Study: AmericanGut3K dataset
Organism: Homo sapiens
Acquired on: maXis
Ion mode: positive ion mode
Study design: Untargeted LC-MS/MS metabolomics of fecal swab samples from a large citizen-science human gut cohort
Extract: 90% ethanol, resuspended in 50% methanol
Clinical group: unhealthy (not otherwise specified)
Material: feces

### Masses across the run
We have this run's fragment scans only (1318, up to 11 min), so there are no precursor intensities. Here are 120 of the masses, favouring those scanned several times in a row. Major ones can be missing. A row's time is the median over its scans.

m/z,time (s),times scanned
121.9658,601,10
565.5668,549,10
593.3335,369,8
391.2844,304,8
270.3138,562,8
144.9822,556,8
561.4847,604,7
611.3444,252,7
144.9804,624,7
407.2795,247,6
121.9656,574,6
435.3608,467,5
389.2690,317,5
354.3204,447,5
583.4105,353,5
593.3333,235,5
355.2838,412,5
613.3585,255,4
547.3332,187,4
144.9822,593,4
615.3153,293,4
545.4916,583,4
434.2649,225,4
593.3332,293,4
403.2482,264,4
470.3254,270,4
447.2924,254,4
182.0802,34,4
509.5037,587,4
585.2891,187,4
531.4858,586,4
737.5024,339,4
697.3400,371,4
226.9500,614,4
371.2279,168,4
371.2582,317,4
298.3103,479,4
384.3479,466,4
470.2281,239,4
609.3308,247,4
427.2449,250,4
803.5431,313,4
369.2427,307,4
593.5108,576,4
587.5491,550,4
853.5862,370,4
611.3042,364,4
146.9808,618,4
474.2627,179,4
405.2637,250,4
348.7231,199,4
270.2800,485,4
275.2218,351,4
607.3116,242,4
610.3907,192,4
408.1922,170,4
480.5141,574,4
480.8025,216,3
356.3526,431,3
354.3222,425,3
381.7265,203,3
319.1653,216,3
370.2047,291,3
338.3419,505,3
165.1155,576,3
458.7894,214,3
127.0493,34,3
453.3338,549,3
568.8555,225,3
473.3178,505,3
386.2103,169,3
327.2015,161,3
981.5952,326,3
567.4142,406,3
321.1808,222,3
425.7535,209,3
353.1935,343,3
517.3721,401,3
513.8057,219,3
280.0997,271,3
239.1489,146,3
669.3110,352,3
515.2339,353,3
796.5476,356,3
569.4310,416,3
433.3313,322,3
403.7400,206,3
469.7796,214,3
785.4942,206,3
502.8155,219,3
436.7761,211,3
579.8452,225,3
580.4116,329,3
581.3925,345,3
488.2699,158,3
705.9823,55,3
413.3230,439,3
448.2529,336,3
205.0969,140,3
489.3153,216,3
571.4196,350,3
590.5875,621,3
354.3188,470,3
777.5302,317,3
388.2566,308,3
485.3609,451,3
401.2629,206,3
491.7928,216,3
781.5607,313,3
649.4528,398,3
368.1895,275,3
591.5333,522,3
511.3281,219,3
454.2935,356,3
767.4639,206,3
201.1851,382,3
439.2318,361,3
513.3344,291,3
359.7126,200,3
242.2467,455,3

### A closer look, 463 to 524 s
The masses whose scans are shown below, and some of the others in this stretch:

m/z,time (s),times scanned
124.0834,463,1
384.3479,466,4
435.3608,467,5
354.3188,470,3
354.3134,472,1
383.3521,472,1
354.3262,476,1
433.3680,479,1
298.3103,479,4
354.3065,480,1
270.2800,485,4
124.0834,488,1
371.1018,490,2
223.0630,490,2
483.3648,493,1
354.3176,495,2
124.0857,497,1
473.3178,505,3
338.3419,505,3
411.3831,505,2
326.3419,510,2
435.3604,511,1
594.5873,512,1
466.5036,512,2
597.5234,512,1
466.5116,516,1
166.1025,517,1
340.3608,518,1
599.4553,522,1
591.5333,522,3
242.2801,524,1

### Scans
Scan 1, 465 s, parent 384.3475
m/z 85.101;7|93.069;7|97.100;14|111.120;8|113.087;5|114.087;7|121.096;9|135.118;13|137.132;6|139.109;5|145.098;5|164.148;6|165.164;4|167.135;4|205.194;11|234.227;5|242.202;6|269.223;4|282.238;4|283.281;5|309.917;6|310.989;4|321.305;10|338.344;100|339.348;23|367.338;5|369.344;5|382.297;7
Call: Composition C23H46NO3+; not identified further.

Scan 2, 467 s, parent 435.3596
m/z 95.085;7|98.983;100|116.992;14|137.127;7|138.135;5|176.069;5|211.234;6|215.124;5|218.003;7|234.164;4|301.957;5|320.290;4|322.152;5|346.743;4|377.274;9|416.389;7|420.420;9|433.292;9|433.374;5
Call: Tentatively Tris(2-ethylhexyl)phosphate, CCCCC(CC)COP(=O)(OCC(CC)CCCC)OCC(CC)CCCC or a related isomer (C24H51O4P, [M+H]+). A better scan would help confirm this. (p = 0.55).
Peak formulas, by exact mass:
95.085: C7H11+
98.983: H4O4P+
Structure candidates for C24H51O4P [M+H]+, most likely first:
Tris(2-ethylhexyl)phosphate, CCCCC(CC)COP(=O)(OCC(CC)CCCC)OCC(CC)CCCC, p=0.31
didodecyl hydrogen phosphate, CCCCCCCCCCCCOP(=O)(O)OCCCCCCCCCCCC, p=0.05
trioctyl phosphate, CCCCCCCCOP(=O)(OCCCCCCCC)OCCCCCCCC, p=0.04
other, p=0.60

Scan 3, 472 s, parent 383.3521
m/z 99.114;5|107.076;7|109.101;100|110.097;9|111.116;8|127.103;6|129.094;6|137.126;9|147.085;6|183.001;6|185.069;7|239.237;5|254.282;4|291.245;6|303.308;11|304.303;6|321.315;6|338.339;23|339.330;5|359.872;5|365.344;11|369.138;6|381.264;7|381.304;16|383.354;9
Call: Tentative composition C24H47O3+. (p = 0.87).
Peak formulas, by exact mass:
109.101: C8H13+
111.116: C8H15+
239.237: C16H31O+ (loss of C8H16O2)
321.315: C22H41O+ (loss of C2H6O2)
383.354: C24H47O3+ (precursor)
Structure candidates for C24H46O3 [M+H]+, most likely first:
4-(oxolan-2-yl)butan-2-yl hexadecanoate, CCCCCCCCCCCCCCCC(=O)OC(C)CCC1CCCO1, p=0.06
3-ethyl-4-[(2S)-2-hydroxynonadecyl]oxetan-2-one, CCCCCCCCCCCCCCCCCC(O)CC1OC(=O)C1CC, p=0.05
CCCCCCCCCCCCCCCC(=O)OC(C)C1CCC(O)CC1 (in silico), p=0.03
other, p=0.86

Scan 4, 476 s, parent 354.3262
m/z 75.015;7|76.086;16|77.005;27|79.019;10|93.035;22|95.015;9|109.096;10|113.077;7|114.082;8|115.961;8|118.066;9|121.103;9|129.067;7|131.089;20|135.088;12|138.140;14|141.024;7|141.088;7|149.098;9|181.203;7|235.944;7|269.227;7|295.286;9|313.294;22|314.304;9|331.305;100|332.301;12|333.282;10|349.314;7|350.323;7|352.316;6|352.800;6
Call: Low-mass fragments fit 118.066 C8H8N+, 76.086 C2H10N3+.

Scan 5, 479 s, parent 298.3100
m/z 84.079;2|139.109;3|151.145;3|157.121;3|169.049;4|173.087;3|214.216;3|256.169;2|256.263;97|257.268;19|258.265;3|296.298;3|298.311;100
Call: C19H40NO+; most likely C19H39NO as [M+H]+. No structure assigned. (p = 0.91). Likely class: Fatty Acyls. A better scan would help confirm this.
Peak formulas, by exact mass:
256.263: C16H34NO+ (loss of C3H6)
298.311: C19H40NO+ (precursor)
Structure candidates for C19H39NO [M+H]+, most likely first:
Hexadecanoic acid propylamide, CCCCCCCCCCCCCCCC(=O)NCCC, p=0.20
N,N-dimethylheptadecanamide, CCCCCCCCCCCCCCCCC(=O)N(C)C, p=0.10
other, p=0.70

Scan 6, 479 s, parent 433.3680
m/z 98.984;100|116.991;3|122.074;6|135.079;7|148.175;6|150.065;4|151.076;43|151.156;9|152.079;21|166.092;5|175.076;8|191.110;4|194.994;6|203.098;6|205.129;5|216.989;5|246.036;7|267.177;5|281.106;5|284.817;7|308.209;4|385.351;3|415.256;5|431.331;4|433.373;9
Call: Tentative composition C28H49O3+. A better scan would help confirm this. Much of the strong signal is not assigned to this ion.

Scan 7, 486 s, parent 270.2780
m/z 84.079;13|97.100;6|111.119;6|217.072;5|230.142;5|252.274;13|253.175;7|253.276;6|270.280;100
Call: Tentative composition C17H36NO+.

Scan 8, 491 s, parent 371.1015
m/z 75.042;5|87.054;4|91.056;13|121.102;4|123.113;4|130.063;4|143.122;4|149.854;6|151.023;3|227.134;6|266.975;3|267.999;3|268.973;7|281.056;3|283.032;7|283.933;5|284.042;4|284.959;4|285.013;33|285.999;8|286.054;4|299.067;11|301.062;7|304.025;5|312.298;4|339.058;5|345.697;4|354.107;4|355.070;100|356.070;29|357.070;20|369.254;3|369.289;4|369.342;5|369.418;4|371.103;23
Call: Likely siloxane background ion. (p = 0.95)

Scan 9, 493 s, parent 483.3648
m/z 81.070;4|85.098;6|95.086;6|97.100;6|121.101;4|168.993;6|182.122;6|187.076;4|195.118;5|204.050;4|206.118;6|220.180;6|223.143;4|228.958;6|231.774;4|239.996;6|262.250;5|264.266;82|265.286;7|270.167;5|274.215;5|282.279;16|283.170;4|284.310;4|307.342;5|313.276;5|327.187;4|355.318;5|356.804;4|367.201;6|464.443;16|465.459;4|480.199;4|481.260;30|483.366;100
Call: Tentative composition C26H52NaO6+. A better scan would help confirm this. Much of the strong signal is not assigned to this ion.

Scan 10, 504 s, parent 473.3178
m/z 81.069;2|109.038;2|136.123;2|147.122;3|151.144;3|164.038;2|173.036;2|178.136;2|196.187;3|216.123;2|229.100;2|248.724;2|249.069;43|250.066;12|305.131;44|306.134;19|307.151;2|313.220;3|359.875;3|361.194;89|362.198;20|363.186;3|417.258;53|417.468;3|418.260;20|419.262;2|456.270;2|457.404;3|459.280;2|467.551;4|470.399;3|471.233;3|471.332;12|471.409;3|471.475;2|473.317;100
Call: C29H46O3P+; most likely C29H45O3P as [M+H]+. No structure assigned.

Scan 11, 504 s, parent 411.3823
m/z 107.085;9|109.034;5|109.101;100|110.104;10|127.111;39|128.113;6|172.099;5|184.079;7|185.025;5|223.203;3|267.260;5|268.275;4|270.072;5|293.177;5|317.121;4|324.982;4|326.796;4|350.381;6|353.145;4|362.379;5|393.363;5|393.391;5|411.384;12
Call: C26H51O3+; most likely C26H50O3 as [M+H]+. No structure assigned. A better scan would help confirm this. (p = 0.72).
Peak formulas, by exact mass:
107.085: C8H11+
109.101: C8H13+
127.111: C8H15O+
411.384: C26H51O3+ (precursor)

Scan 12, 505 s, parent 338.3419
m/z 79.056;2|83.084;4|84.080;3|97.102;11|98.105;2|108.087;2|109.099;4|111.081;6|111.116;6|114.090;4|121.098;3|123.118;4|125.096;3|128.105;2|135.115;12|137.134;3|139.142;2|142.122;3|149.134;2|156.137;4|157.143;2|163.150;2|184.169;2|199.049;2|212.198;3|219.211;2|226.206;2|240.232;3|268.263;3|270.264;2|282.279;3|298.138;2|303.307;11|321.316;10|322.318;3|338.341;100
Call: Composition C22H44NO+; not identified further.

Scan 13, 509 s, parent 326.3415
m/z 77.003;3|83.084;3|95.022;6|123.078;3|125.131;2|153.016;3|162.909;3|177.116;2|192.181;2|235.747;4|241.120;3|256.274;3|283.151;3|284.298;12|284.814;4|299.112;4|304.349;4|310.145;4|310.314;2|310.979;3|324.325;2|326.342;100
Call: Tentative composition C21H44NO+. A better scan would help confirm this.

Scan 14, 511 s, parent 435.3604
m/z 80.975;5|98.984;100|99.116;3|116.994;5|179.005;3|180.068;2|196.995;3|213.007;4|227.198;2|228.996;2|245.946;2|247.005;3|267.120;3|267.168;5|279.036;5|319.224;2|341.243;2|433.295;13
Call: Tentatively Tris(2-ethylhexyl)phosphate, CCCCC(CC)COP(=O)(OCC(CC)CCCC)OCC(CC)CCCC or a related isomer (C24H51O4P, [M+H]+). A better scan would help confirm this. (p = 0.50).
Peak formulas, by exact mass:
98.984: H4O4P+
Structure candidates for C24H51O4P [M+H]+, most likely first:
Tris(2-ethylhexyl)phosphate, CCCCC(CC)COP(=O)(OCC(CC)CCCC)OCC(CC)CCCC, p=0.27
trioctyl phosphate, CCCCCCCCOP(=O)(OCCCCCCCC)OCCCCCCCC, p=0.04
didodecyl hydrogen phosphate, CCCCCCCCCCCCOP(=O)(O)OCCCCCCCCCCCC, p=0.03
other, p=0.66

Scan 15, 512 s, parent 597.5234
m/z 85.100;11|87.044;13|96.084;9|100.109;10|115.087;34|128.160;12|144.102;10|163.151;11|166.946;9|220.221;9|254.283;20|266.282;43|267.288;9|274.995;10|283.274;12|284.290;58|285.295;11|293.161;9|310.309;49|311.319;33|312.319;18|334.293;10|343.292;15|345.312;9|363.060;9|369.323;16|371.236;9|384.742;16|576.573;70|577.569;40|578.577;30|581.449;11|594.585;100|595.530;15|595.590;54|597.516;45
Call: Low-mass fragments fit 144.102 C7H14NO2+, 115.087 C5H11N2O+, 87.044 C4H7O2+.

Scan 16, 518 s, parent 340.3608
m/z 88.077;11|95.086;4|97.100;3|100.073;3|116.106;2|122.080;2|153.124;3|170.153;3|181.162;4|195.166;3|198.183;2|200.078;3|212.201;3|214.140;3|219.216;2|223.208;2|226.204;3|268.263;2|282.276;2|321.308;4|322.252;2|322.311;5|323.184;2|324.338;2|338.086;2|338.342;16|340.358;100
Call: Low-mass fragments fit 122.080 C4H12NO3+, 97.100 C7H13+.

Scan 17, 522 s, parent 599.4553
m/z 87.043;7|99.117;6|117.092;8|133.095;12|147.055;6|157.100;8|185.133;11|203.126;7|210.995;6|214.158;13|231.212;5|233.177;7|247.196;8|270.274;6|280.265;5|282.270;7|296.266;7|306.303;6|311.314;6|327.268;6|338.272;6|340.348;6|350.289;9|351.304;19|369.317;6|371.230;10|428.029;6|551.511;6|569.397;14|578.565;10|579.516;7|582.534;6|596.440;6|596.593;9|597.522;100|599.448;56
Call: Tentative composition C34H63O8+. A better scan would help confirm this. Much of the strong signal is not assigned to this ion.

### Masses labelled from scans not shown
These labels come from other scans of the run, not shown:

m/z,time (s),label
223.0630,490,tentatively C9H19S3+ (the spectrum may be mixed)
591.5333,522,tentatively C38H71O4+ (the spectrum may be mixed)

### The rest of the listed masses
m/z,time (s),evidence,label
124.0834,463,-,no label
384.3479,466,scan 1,probably C23H46NO3+
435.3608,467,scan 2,"tentatively Tris(2-ethylhexyl)phosphate or an isomer, C24H51O4P [M+H]+, usually a lab contaminant"
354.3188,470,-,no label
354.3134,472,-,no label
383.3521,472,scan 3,tentatively C24H47O3+
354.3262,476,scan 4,no label
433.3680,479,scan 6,tentatively C28H49O3+ (the spectrum may be mixed)
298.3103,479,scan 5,probably C19H39NO [M+H]+
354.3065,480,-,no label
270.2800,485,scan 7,tentatively C17H36NO+
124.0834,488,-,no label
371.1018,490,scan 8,probably a siloxane background ion
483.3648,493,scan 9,tentatively C26H52NaO6+ (the spectrum may be mixed)
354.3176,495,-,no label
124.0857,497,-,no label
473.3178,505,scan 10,probably C29H45O3P [M+H]+
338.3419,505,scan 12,probably C22H44NO+
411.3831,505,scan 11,probably C26H50O3 [M+H]+
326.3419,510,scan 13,tentatively C21H44NO+
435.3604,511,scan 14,"tentatively Tris(2-ethylhexyl)phosphate or an isomer, C24H51O4P [M+H]+, usually a lab contaminant"
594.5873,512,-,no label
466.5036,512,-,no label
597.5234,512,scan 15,no label
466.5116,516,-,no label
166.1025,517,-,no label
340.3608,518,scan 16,no label
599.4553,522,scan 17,tentatively C34H63O8+ (the spectrum may be mixed)
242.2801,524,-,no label